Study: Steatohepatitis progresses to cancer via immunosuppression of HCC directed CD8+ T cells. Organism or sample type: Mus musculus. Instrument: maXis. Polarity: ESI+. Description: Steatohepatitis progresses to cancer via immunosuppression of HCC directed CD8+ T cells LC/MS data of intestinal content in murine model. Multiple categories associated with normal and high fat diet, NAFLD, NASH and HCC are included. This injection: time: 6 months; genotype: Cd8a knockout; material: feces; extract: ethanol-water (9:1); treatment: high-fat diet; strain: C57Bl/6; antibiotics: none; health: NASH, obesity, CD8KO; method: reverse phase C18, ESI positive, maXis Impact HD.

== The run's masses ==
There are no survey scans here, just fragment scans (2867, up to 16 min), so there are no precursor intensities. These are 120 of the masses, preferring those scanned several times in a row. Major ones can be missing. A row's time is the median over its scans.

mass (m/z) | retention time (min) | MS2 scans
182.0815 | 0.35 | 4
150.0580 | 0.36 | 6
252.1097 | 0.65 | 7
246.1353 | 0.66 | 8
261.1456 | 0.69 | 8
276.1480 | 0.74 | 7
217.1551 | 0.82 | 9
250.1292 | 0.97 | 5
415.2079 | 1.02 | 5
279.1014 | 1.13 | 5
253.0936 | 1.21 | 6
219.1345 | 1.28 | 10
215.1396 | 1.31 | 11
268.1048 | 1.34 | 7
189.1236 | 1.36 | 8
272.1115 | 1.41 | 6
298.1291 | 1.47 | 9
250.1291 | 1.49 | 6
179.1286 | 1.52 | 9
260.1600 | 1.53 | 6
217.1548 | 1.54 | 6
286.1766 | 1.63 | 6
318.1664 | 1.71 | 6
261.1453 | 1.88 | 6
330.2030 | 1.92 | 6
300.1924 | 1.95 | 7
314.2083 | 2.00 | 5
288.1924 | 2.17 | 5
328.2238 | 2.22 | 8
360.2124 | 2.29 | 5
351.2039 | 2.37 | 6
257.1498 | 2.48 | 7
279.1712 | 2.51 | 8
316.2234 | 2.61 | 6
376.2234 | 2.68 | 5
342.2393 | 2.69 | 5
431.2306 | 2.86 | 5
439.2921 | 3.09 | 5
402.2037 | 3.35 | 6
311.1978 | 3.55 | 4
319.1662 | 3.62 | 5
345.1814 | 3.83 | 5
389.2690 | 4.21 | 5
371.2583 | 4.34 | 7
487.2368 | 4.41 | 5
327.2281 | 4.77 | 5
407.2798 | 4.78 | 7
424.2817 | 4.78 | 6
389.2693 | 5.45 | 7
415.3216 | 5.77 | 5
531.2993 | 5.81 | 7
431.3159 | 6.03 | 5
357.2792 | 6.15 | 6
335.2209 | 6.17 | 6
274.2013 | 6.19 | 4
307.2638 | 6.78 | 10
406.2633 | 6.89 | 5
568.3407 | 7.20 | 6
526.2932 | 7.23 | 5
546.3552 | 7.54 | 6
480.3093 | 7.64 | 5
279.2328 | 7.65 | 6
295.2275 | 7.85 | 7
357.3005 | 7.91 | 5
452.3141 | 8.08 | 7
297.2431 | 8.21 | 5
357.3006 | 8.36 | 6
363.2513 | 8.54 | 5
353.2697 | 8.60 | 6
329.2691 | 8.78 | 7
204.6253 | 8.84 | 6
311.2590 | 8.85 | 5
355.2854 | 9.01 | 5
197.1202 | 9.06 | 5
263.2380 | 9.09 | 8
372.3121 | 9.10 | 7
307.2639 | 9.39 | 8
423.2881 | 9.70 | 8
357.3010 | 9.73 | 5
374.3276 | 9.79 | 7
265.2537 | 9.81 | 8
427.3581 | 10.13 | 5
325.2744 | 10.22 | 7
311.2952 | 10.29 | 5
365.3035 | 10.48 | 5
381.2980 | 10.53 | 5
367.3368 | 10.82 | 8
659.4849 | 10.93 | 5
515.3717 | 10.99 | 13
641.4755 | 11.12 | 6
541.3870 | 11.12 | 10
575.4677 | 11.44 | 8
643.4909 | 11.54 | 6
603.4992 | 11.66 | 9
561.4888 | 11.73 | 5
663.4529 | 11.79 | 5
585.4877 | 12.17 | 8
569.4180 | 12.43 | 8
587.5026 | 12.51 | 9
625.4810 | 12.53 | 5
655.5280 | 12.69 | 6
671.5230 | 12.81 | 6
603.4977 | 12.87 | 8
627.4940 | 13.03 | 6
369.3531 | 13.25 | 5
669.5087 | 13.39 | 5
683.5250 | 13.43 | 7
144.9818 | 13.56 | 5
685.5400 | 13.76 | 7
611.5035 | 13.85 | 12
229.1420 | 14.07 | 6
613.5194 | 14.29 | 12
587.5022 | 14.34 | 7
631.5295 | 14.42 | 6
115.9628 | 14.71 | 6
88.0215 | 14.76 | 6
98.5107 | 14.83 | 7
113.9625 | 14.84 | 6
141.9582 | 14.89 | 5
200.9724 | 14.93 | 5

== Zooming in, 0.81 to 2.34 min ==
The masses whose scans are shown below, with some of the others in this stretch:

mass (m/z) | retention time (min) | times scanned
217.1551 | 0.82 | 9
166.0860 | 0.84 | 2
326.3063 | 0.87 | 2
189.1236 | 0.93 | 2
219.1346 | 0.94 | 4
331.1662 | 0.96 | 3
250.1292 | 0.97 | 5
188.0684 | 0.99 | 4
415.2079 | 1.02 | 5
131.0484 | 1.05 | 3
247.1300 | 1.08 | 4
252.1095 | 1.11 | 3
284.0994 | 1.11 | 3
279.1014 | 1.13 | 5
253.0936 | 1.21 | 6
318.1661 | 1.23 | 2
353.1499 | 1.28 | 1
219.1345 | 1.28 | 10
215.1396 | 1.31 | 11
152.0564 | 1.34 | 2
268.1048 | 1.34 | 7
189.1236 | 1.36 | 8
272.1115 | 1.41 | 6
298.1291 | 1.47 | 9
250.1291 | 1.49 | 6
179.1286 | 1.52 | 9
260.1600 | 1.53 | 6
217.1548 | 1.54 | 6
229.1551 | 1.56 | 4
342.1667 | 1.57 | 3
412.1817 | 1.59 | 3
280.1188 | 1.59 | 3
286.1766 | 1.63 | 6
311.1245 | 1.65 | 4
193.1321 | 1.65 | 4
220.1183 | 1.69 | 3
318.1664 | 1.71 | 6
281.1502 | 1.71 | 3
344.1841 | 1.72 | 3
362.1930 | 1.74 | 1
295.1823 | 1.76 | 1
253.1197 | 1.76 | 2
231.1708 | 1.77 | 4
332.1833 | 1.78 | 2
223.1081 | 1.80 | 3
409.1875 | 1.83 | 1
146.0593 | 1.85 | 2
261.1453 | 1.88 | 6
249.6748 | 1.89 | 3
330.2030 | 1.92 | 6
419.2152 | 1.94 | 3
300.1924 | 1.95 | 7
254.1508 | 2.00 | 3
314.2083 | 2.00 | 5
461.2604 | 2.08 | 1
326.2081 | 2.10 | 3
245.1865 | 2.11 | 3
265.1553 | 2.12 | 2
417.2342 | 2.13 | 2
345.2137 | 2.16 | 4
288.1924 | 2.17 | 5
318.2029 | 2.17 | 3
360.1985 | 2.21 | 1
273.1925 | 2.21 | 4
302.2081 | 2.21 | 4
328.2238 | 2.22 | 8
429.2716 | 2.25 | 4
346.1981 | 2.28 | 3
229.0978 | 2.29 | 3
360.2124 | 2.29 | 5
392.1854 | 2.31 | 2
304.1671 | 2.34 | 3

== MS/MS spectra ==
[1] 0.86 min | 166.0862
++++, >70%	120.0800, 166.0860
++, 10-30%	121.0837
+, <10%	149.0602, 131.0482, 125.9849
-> The ion is C9H12NO2+. Confidence 1.00.
Peak formulas, by exact mass:
  166.0860 = C9H12NO2+ (precursor)
  120.0800 = C8H10N+ loss of CH2O2

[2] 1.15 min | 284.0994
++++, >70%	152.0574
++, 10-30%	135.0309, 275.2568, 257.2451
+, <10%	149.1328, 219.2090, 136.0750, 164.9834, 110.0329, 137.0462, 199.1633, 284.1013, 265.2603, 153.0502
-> C10H14N5O5+; most likely C10H13N5O5 as [M+H]+. No structure assigned. Confidence 0.90. Class: Purine nucleosides.
Ranked candidates for C10H13N5O5 [M+H]+:
  0.22 Guanosine, Nc1nc2c(ncn2C2OC(CO)C(O)C2O)c(=O)[nH]1
  0.04 Crotonoside, Nc1nc(O)nc2c1ncn2C1OC(CO)C(O)C1O
  0.74 something else
Peak formulas, by exact mass:
  153.0502 = C3H9N2O5+
  152.0574 = C7H8N2O2+•
  136.0750 = C8H10NO+
  135.0309 = C7H5NO2+•

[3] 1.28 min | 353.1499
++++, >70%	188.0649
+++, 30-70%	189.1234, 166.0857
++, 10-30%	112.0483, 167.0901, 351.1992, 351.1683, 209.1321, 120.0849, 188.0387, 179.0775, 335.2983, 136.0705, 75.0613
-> Ion formula probably C20H21N2O4+. Much of the strong signal is not assigned to this ion.

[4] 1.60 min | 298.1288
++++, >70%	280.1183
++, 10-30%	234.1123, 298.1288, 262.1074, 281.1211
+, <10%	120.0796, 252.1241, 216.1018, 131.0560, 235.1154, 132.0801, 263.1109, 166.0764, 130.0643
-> C14H20NO6+; most likely C14H19NO6 as [M+H]+. No structure assigned. Confidence 0.95. Class: Carboxylic acids and derivatives.
Ranked candidates for C14H19NO6 [M+H]+:
  0.24 O=C(O)C(Cc1ccccc1)NCC1(O)OCC(O)C1O
  0.19 O=C(O)C(Cc1ccccc1)NCC(=O)C(O)C(O)CO
  0.57 something else
Peak formulas, by exact mass:
  298.1288 = C14H20NO6+ (precursor)
  280.1183 = C14H18NO5+ loss of H2O
  262.1074 = C14H16NO4+ loss of 2 H2O
  234.1123 = C13H16NO3+ loss of CH2O2 + H2O
  216.1018 = C13H14NO2+
  120.0796 = C8H10N+

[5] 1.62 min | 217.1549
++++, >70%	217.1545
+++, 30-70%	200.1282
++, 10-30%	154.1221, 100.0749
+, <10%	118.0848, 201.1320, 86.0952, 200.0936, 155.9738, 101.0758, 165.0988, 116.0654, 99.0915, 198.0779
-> C10H21N2O3+; most likely C10H20N2O3 as [M+H]+. No structure assigned. Confidence 0.96.
Ranked candidates for C10H20N2O3 [M+H]+:
  0.15 2-(5-aminopentanoylamino)-3-methylbutanoic acid, CC(C)C(NC(=O)CCCCN)C(=O)O
  0.85 something else
Peak formulas, by exact mass:
  217.1545 = C10H21N2O3+ (precursor)
  200.1282 = C10H18NO3+ loss of NH3
  154.1221 = C9H16NO+ loss of CH5NO2
  118.0848 = C5H12NO2+ loss of C5H9NO
  100.0749 = C5H10NO+
  86.0952 = C5H12N+

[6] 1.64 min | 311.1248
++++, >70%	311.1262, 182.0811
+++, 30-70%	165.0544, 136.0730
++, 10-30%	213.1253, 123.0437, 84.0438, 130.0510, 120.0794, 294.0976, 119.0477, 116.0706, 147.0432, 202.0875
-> Level 3: C14H18N2O6 | [M+H]+ | Glutamyltyrosine or isomer | c1cc(O)ccc1CC(N=C(O)CCC(N)C(=O)O)C(=O)O. Belongs to Organic acids and derivatives / Carboxylic acids and derivatives.
Peak formulas, by exact mass:
  294.0976 = C14H16NO6+ loss of NH3
  182.0811 = C9H12NO3+
  165.0544 = C9H9O3+
  147.0432 = C9H7O2+
  130.0510 = C8H6N2+•
  123.0437 = C7H7O2+
  119.0477 = C8H7O+
  84.0438 = C4H6NO+

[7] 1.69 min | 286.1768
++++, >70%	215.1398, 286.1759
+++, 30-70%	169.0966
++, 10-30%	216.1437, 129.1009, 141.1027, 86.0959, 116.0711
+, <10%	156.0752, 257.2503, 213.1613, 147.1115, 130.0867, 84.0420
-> C13H24N3O4+; most likely C13H23N3O4 as [M+H]+. No structure assigned. Confidence 0.95.
Peak formulas, by exact mass:
  286.1759 = C13H24N3O4+ (precursor)
  215.1398 = C13H17N3+•
  169.0966 = C8H13N2O2+
  156.0752 = C6H10N3O2+
  147.1115 = C6H15N2O2+
  129.1009 = C6H13N2O+
  86.0959 = C5H12N+

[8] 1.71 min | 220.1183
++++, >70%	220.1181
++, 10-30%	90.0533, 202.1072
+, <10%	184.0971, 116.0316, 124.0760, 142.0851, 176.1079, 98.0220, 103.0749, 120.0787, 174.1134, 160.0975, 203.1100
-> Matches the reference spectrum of pantothenic acid. Formula C9H17NO5, ion [M+H]+, structure CC(C)(CO)C(O)C(=O)NCCC(=O)O. (Organic oxygen compounds / Organooxygen compounds).
Peak formulas, by exact mass:
  220.1181 = C9H18NO5+ (precursor)
  202.1072 = C9H16NO4+ loss of H2O
  142.0851 = C7H12NO2+ loss of C2H6O3
  124.0760 = C7H10NO+
  103.0749 = C5H11O2+ from *C(O)C(C)(C)CO

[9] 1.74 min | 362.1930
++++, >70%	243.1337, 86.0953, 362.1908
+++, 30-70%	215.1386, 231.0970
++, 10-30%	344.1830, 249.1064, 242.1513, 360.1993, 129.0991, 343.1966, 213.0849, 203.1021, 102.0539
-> C15H28N3O7+; most likely C15H27N3O7 as [M+H]+. No structure assigned. Confidence 0.96.
Peak formulas, by exact mass:
  362.1908 = C15H28N3O7+ (precursor)
  249.1064 = C9H17N2O6+
  243.1337 = C11H19N2O4+
  231.0970 = C9H15N2O5+
  215.1386 = C10H19N2O3+
  213.0849 = C9H13N2O4+
  203.1021 = C8H15N2O4+
  102.0539 = C4H8NO2+
  86.0953 = C5H12N+

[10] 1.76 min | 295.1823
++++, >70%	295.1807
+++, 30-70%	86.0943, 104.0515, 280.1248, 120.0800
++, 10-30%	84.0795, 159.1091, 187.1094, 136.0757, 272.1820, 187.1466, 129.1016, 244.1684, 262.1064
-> Fragments with one fitting formula: 136.0757 C8H10NO+, 120.0800 C8H10N+, 84.0795 C5H10N+.

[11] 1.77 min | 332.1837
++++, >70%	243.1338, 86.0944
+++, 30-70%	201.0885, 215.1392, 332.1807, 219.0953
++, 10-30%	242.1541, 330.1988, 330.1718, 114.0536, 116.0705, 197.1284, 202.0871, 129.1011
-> C14H26N3O6+; most likely C14H25N3O6 as [M+H]+. No structure assigned. Confidence 0.91.
Peak formulas, by exact mass:
  332.1807 = C14H26N3O6+ (precursor)
  243.1338 = C11H19N2O4+ loss of C3H7NO2
  219.0953 = C8H15N2O5+
  215.1392 = C10H19N2O3+
  201.0885 = C11H11N3O+•
  197.1284 = C10H17N2O2+
  129.1011 = C6H13N2O+
  116.0705 = C5H10NO2+
  114.0536 = C5H8NO2+

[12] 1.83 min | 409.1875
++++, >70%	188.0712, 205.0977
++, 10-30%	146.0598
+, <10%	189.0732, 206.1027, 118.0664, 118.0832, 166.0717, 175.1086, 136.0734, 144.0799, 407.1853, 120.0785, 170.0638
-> The ion is C22H25N4O4+. This ion alone may not settle the call.

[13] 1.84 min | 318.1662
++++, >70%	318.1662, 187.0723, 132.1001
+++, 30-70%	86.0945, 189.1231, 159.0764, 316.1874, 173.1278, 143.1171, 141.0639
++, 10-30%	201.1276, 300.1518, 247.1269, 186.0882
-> C13H24N3O6+; most likely C13H23N3O6 as [M+H]+. No structure assigned. Confidence 0.96.
Peak formulas, by exact mass:
  318.1662 = C13H24N3O6+ (precursor)
  247.1269 = C10H19N2O5+ loss of C3H5NO
  189.1231 = C8H17N2O3+
  187.0723 = C10H9N3O+•
  173.1278 = C8H17N2O2+
  159.0764 = C6H11N2O3+
  143.1171 = C7H15N2O+

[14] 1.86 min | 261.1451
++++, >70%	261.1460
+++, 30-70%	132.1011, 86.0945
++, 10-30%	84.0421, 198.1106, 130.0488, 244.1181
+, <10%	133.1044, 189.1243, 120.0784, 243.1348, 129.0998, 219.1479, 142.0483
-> Level 2: gamma-Glutamylleucine | C11H20N2O5 | [M+H]+ | OC(CCC(N)C(=O)O)=NC(CC(C)C)C(=O)O Isomers are not excluded.
Peak formulas, by exact mass:
  261.1460 = C11H21N2O5+ (precursor)
  244.1181 = C11H18NO5+ loss of NH3
  198.1106 = C10H16NO3+ loss of CH5NO2
  142.0483 = C6H8NO3+
  132.1011 = C6H14NO2+
  130.0488 = C5H8NO3+

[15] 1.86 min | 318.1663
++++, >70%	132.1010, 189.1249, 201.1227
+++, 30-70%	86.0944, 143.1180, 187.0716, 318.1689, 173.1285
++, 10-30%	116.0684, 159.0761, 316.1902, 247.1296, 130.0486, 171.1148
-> C13H24N3O6+; most likely C13H23N3O6 as [M+H]+. No structure assigned. Confidence 0.90.
Peak formulas, by exact mass:
  247.1296 = C13H17N3O2+•
  201.1227 = C9H17N2O3+
  189.1249 = C11H15N3+•
  187.0716 = C7H11N2O4+
  173.1285 = C8H17N2O2+
  159.0761 = C6H11N2O3+
  143.1180 = C7H15N2O+
  132.1010 = C6H14NO2+
  130.0486 = C5H8NO3+

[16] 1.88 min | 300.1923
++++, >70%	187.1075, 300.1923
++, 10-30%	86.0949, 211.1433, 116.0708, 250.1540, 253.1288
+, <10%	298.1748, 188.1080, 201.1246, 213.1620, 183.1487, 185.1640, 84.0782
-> C14H26N3O4+; most likely C14H25N3O4 as [M+H]+. No structure assigned. Confidence 0.93.
Ranked candidates for C14H25N3O4 [M+H]+:
  0.14 Ile-Pro-Ala, CCC(C)C(N)C(=O)N1CCCC1C(=O)NC(C)C(=O)O
  0.10 Leu-Pro-Ala, CC(C)CC(N)C(=O)N1CCCC1C(=O)NC(C)C(=O)O
  0.76 something else
Peak formulas, by exact mass:
  300.1923 = C14H26N3O4+ (precursor)
  253.1288 = C13H19NO4+•
  250.1540 = C13H20N3O2+
  211.1433 = C11H19N2O2+ loss of C3H7NO2
  187.1075 = C8H15N2O3+
  185.1640 = C10H21N2O+
  183.1487 = C10H19N2O+
  116.0708 = C5H10NO2+

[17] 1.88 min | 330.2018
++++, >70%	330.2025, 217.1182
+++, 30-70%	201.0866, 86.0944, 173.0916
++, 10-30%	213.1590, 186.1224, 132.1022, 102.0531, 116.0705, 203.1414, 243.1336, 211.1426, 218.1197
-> C15H28N3O5+; most likely C15H27N3O5 as [M+H]+. No structure assigned. Confidence 0.96.
Ranked candidates for C15H27N3O5 [M+H]+:
  0.20 Ile-Pro-Thr, CCC(C)C(N)C(=O)N1CCCC1C(=O)NC(C(=O)O)C(C)O
  0.06 Leu-Pro-Thr, CC(C)CC(N)C(=O)N1CCCC1C(=O)NC(C(=O)O)C(C)O
  0.03 Ile-Thr-Pro, CCC(C)C(N)C(=O)NC(C(=O)N1CCCC1C(=O)O)C(C)O
  0.71 something else
Peak formulas, by exact mass:
  330.2025 = C15H28N3O5+ (precursor)
  243.1336 = C11H19N2O4+ loss of C4H9NO
  217.1182 = C9H17N2O4+
  213.1590 = C11H21N2O2+
  211.1426 = C11H19N2O2+
  203.1414 = C14H19O+
  201.0866 = C8H13N2O4+
  186.1224 = C8H16N3O2+
  173.0916 = C7H13N2O3+
  132.1022 = C6H14NO2+
  116.0705 = C5H10NO2+

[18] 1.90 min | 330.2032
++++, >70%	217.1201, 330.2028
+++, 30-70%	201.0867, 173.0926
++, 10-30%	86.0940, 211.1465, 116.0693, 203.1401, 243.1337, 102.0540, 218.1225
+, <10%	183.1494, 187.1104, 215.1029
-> C15H28N3O5+; most likely C15H27N3O5 as [M+H]+. No structure assigned. Confidence 0.97.
Ranked candidates for C15H27N3O5 [M+H]+:
  0.20 Ile-Pro-Thr, CCC(C)C(N)C(=O)N1CCCC1C(=O)NC(C(=O)O)C(C)O
  0.06 Leu-Pro-Thr, CC(C)CC(N)C(=O)N1CCCC1C(=O)NC(C(=O)O)C(C)O
  0.03 Ile-Thr-Pro, CCC(C)C(N)C(=O)NC(C(=O)N1CCCC1C(=O)O)C(C)O
  0.71 something else
Peak formulas, by exact mass:
  330.2028 = C15H28N3O5+ (precursor)
  243.1337 = C11H19N2O4+ loss of C4H9NO
  215.1029 = C9H15N2O4+
  203.1401 = C12H17N3+•
  201.0867 = C8H13N2O4+
  187.1104 = C13H15O+
  183.1494 = C10H19N2O+
  116.0693 = C5H10NO2+
  102.0540 = C4H8NO2+

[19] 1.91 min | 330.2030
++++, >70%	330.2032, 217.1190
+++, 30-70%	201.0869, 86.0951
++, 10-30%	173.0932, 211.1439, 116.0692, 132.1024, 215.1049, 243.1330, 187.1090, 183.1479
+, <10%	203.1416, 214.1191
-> C15H28N3O5+; most likely C15H27N3O5 as [M+H]+. No structure assigned. Confidence 0.97.
Ranked candidates for C15H27N3O5 [M+H]+:
  0.20 Ile-Pro-Thr, CCC(C)C(N)C(=O)N1CCCC1C(=O)NC(C(=O)O)C(C)O
  0.06 Leu-Pro-Thr, CC(C)CC(N)C(=O)N1CCCC1C(=O)NC(C(=O)O)C(C)O
  0.03 Ile-Thr-Pro, CCC(C)C(N)C(=O)NC(C(=O)N1CCCC1C(=O)O)C(C)O
  0.71 something else
Peak formulas, by exact mass:
  330.2032 = C15H28N3O5+ (precursor)
  243.1330 = C11H19N2O4+ loss of C4H9NO
  217.1190 = C12H15N3O+•
  215.1049 = C14H15O2+
  211.1439 = C11H19N2O2+
  203.1416 = C14H19O+
  201.0869 = C8H13N2O4+
  183.1479 = C10H19N2O+
  173.0932 = C10H11N3+•
  116.0692 = C5H10NO2+
  86.0951 = C5H12N+

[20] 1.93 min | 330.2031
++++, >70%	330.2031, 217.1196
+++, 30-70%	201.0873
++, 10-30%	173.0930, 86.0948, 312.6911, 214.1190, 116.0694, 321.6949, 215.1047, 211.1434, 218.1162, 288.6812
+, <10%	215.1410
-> C15H28N3O5+; most likely C15H27N3O5 as [M+H]+. No structure assigned. Confidence 0.90.
Peak formulas, by exact mass:
  330.2031 = C15H28N3O5+ (precursor)
  218.1162 = C13H16NO2+
  217.1196 = C12H15N3O+•
  215.1410 = C13H17N3+•
  215.1047 = C14H15O2+
  211.1434 = C11H19N2O2+
  201.0873 = C8H13N2O4+
  173.0930 = C10H11N3+•
  116.0694 = C5H10NO2+

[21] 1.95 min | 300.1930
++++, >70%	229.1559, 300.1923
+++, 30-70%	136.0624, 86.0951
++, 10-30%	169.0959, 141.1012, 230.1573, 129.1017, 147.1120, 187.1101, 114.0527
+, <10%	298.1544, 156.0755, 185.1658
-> C14H26N3O4+; most likely C14H25N3O4 as [M+H]+. No structure assigned. Confidence 0.93.
Ranked candidates for C14H25N3O4 [M+H]+:
  0.14 Ala-Pro-Ile, CCC(C)C(NC(=O)C1CCCN1C(=O)C(C)N)C(=O)O
  0.07 Ala-Pro-Leu, CC(C)CC(NC(=O)C1CCCN1C(=O)C(C)N)C(=O)O
  0.79 something else
Peak formulas, by exact mass:
  300.1923 = C14H26N3O4+ (precursor)
  229.1559 = C14H19N3+•
  187.1101 = C13H15O+
  169.0959 = C8H13N2O2+
  156.0755 = C6H10N3O2+
  147.1120 = C6H15N2O2+
  141.1012 = C7H13N2O+
  136.0624 = C7H8N2O+•
  129.1017 = C6H13N2O+
  86.0951 = C5H12N+

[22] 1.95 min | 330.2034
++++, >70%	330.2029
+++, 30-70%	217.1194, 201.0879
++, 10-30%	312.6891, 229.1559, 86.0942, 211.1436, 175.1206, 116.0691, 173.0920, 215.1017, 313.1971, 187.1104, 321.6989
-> C15H28N3O5+; most likely C15H27N3O5 as [M+H]+. No structure assigned. Confidence 0.91.
Peak formulas, by exact mass:
  330.2029 = C15H28N3O5+ (precursor)
  313.1971 = C15H27N3O4+•
  229.1559 = C14H19N3+•
  217.1194 = C12H15N3O+•
  215.1017 = C9H15N2O4+
  211.1436 = C11H19N2O2+
  187.1104 = C13H15O+
  173.0920 = C7H13N2O3+
  116.0691 = C5H10NO2+

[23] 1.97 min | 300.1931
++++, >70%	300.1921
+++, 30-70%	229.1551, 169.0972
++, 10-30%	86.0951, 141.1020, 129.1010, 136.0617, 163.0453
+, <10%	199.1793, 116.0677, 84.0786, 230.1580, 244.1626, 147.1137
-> C14H26N3O4+; most likely C14H25N3O4 as [M+H]+. No structure assigned. Confidence 0.94.
Ranked candidates for C14H25N3O4 [M+H]+:
  0.14 Ala-Pro-Ile, CCC(C)C(NC(=O)C1CCCN1C(=O)C(C)N)C(=O)O
  0.07 Ala-Pro-Leu, CC(C)CC(NC(=O)C1CCCN1C(=O)C(C)N)C(=O)O
  0.79 something else
Peak formulas, by exact mass:
  300.1921 = C14H26N3O4+ (precursor)
  229.1551 = C14H19N3+•
  199.1793 = C11H23N2O+
  169.0972 = C8H13N2O2+
  141.1020 = C7H13N2O+
  136.0617 = C7H8N2O+•
  129.1010 = C6H13N2O+
  86.0951 = C5H12N+

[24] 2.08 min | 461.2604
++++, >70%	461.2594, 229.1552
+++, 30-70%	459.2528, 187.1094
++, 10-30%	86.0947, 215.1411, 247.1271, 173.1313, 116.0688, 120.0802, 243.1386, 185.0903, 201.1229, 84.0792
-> C20H37N4O8+; most likely C20H36N4O8 as [M+H]+. No structure assigned. A better scan would help confirm this. Confidence 0.83.
Peak formulas, by exact mass:
  461.2594 = C20H37N4O8+ (precursor)
  247.1271 = C10H19N2O5+
  229.1552 = C14H19N3+•
  215.1411 = C15H19O+
  201.1229 = C9H17N2O3+
  187.1094 = C11H13N3+•
  185.0903 = C8H13N2O3+
  173.1313 = C13H17+
  120.0802 = C8H10N+

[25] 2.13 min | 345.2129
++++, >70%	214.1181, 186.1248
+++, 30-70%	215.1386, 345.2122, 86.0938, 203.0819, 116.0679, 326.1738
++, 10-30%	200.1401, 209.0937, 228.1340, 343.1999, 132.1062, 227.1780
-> C15H29N4O5+; most likely C15H28N4O5 as [M+H]+. No structure assigned. Confidence 0.95.
Peak formulas, by exact mass:
  345.2122 = C15H29N4O5+ (precursor)
  228.1340 = C10H18N3O3+
  215.1386 = C10H19N2O3+
  214.1181 = C9H16N3O3+

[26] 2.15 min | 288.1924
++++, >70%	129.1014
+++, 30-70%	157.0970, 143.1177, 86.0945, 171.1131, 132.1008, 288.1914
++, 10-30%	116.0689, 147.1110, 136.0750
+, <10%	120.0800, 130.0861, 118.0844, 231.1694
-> C13H26N3O4+; most likely C13H25N3O4 as [M+H]+. No structure assigned. Confidence 0.97.
Ranked candidates for C13H25N3O4 [M+H]+:
  0.16 Gly-Val-Leu, CC(C)CC(NC(=O)C(NC(=O)CN)C(C)C)C(=O)O
  0.11 Gly-Leu-Val, CC(C)CC(NC(=O)CN)C(=O)NC(C(=O)O)C(C)C
  0.09 Gly-Val-Ile, CCC(C)C(NC(=O)C(NC(=O)CN)C(C)C)C(=O)O
  0.07 Gly-Ile-Val, CCC(C)C(NC(=O)CN)C(=O)NC(C(=O)O)C(C)C
  0.57 something else
Peak formulas, by exact mass:
  288.1914 = C13H26N3O4+ (precursor)
  231.1694 = C11H23N2O3+ loss of C2H3NO
  157.0970 = C7H13N2O2+
  143.1177 = C7H15N2O+
  136.0750 = C8H10NO+
  132.1008 = C6H14NO2+
  130.0861 = C6H12NO2+
  129.1014 = C6H13N2O+
  120.0800 = C8H10N+

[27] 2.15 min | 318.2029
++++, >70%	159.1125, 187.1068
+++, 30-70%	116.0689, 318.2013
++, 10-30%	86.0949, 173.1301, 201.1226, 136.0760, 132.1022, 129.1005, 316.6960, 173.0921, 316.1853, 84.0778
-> C14H28N3O5+; most likely C14H27N3O5 as [M+H]+. No structure assigned. Confidence 0.95. Class: Carboxylic acids and derivatives.
Ranked candidates for C14H27N3O5 [M+H]+:
  0.12 Ser-Val-Ile, CCC(C)C(NC(=O)C(NC(=O)C(N)CO)C(C)C)C(=O)O
  0.06 Ser-Val-Leu, CC(C)CC(NC(=O)C(NC(=O)C(N)CO)C(C)C)C(=O)O
  0.82 something else
Peak formulas, by exact mass:
  318.2013 = C14H28N3O5+ (precursor)
  201.1226 = C9H17N2O3+
  187.1068 = C8H15N2O3+
  173.0921 = C7H13N2O3+
  159.1125 = C7H15N2O2+
  136.0760 = C8H10NO+
  132.1022 = C6H14NO2+

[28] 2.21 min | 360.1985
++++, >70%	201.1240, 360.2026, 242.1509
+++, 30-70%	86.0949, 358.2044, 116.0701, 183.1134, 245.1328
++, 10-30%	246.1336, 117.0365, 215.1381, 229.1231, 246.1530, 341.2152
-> Fragments with one fitting formula: 116.0701 C5H10NO2+.

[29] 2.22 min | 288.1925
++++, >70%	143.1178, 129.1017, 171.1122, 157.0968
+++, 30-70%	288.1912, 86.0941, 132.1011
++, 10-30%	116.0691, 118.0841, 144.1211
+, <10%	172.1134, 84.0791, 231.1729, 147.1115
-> C13H26N3O4+; most likely C13H25N3O4 as [M+H]+. No structure assigned. Confidence 0.98.
Ranked candidates for C13H25N3O4 [M+H]+:
  0.16 Gly-Val-Leu, CC(C)CC(NC(=O)C(NC(=O)CN)C(C)C)C(=O)O
  0.11 Gly-Leu-Val, CC(C)CC(NC(=O)CN)C(=O)NC(C(=O)O)C(C)C
  0.09 Gly-Val-Ile, CCC(C)C(NC(=O)C(NC(=O)CN)C(C)C)C(=O)O
  0.07 Gly-Ile-Val, CCC(C)C(NC(=O)CN)C(=O)NC(C(=O)O)C(C)C
  0.57 something else
Peak formulas, by exact mass:
  288.1912 = C13H26N3O4+ (precursor)
  171.1122 = C8H15N2O2+
  157.0968 = C7H13N2O2+
  147.1115 = C6H15N2O2+
  143.1178 = C7H15N2O+
  132.1011 = C6H14NO2+
  129.1017 = C6H13N2O+
  116.0691 = C5H10NO2+

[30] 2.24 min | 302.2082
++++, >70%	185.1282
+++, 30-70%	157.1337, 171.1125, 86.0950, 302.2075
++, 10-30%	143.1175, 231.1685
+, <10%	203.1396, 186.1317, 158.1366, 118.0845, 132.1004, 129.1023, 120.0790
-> C14H28N3O4+; most likely C14H27N3O4 as [M+H]+. No structure assigned. Confidence 0.99.
Ranked candidates for C14H27N3O4 [M+H]+:
  0.18 Ala-Leu-Val, CC(C)CC(NC(=O)C(C)N)C(=O)NC(C(=O)O)C(C)C
  0.09 Ala-Ile-Val, CCC(C)C(NC(=O)C(C)N)C(=O)NC(C(=O)O)C(C)C
  0.03 Ala-Val-Leu, CC(C)CC(NC(=O)C(NC(=O)C(C)N)C(C)C)C(=O)O
  0.70 something else
Peak formulas, by exact mass:
  302.2075 = C14H28N3O4+ (precursor)
  231.1685 = C11H23N2O3+ loss of C3H5NO
  185.1282 = C9H17N2O2+
  171.1125 = C8H15N2O2+
  157.1337 = C8H17N2O+
  143.1175 = C7H15N2O+
  132.1004 = C6H14NO2+
  129.1023 = C6H13N2O+

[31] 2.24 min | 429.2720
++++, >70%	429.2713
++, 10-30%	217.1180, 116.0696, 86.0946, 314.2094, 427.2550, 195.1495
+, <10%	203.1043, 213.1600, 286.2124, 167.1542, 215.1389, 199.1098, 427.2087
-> C20H37N4O6+; most likely C20H36N4O6 as [M+H]+. No structure assigned. Confidence 0.92.
Peak formulas, by exact mass:
  429.2713 = C20H37N4O6+ (precursor)
  314.2094 = C18H26N4O+•
  217.1180 = C9H17N2O4+
  215.1389 = C10H19N2O3+
  213.1600 = C11H21N2O2+
  203.1043 = C11H13N3O+•
  167.1542 = C10H19N2+
  116.0696 = C5H10NO2+

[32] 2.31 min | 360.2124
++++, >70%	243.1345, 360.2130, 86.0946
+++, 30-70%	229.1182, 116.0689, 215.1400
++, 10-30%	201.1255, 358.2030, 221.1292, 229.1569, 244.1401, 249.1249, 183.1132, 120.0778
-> C16H30N3O6+; most likely C16H29N3O6 as [M+H]+. No structure assigned. Confidence 0.91.
Peak formulas, by exact mass:
  360.2130 = C16H30N3O6+ (precursor)
  243.1345 = C14H17N3O+•
  229.1569 = C14H19N3+•
  229.1182 = C10H17N2O4+
  215.1400 = C13H17N3+•
  201.1255 = C14H17O+

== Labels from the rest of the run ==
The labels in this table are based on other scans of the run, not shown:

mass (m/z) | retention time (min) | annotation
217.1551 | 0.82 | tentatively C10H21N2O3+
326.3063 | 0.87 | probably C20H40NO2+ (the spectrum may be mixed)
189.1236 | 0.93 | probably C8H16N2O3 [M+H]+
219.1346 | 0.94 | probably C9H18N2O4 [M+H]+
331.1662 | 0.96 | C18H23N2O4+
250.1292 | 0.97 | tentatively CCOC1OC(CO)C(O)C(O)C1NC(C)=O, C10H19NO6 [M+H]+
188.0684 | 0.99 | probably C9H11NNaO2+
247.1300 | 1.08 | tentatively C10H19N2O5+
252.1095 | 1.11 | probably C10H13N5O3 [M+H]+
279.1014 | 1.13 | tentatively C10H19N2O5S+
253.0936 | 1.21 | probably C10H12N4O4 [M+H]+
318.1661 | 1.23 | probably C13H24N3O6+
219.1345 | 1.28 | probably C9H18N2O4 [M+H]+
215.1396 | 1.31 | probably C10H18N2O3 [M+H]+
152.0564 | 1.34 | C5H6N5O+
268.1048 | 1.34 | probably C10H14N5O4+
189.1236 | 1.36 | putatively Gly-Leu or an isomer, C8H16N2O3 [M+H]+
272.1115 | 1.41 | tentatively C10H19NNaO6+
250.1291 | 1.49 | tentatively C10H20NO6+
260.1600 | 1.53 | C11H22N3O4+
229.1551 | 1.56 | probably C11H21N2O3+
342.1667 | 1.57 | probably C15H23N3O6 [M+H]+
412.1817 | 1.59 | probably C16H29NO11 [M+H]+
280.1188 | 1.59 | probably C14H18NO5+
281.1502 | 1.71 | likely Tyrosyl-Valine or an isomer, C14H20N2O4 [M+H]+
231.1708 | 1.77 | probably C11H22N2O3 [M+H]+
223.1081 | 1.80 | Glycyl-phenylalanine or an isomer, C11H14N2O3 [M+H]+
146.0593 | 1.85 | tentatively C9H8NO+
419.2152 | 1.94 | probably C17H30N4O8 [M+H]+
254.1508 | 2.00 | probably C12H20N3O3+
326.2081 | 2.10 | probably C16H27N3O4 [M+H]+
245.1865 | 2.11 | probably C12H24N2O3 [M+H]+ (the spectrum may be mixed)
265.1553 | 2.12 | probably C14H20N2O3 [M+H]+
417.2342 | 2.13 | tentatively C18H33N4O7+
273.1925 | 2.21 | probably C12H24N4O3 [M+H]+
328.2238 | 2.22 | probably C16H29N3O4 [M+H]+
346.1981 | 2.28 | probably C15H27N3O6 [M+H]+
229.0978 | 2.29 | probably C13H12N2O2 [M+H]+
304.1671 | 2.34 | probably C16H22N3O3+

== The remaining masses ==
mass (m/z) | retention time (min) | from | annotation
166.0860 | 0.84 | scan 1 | C9H12NO2+
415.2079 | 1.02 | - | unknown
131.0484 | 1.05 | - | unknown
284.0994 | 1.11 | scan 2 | probably C10H13N5O5 [M+H]+
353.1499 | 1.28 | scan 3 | tentatively C20H21N2O4+ (the spectrum may be mixed)
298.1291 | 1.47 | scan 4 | probably C14H19NO6 [M+H]+
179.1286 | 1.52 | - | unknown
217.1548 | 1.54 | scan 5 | probably C10H20N2O3 [M+H]+
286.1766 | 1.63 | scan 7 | probably C13H23N3O4 [M+H]+
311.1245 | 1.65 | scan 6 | tentatively Glutamyltyrosine or an isomer, C14H18N2O6 [M+H]+
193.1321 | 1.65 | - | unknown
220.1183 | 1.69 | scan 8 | putatively pantothenic acid, C9H17NO5 [M+H]+
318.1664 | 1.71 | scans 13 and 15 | probably C13H23N3O6 [M+H]+
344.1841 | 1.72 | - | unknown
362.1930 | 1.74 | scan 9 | probably C15H27N3O7 [M+H]+
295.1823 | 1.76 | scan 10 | unknown
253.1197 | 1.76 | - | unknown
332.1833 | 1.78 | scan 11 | probably C14H25N3O6 [M+H]+
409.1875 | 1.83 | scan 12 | probably C22H25N4O4+
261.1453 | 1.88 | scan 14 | putatively gamma-Glutamylleucine or an isomer, C11H20N2O5 [M+H]+
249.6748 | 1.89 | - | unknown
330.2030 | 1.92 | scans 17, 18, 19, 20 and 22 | probably C15H27N3O5 [M+H]+
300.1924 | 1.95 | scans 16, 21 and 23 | probably C14H25N3O4 [M+H]+
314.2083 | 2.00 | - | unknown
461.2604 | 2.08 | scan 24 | probably C20H36N4O8 [M+H]+
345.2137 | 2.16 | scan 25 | probably C15H28N4O5 [M+H]+
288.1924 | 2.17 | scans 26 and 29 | probably C13H25N3O4 [M+H]+
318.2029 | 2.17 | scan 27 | probably C14H27N3O5 [M+H]+
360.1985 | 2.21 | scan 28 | unknown
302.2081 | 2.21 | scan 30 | probably C14H27N3O4 [M+H]+
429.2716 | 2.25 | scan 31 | probably C20H36N4O6 [M+H]+
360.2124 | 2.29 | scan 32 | probably C16H29N3O6 [M+H]+
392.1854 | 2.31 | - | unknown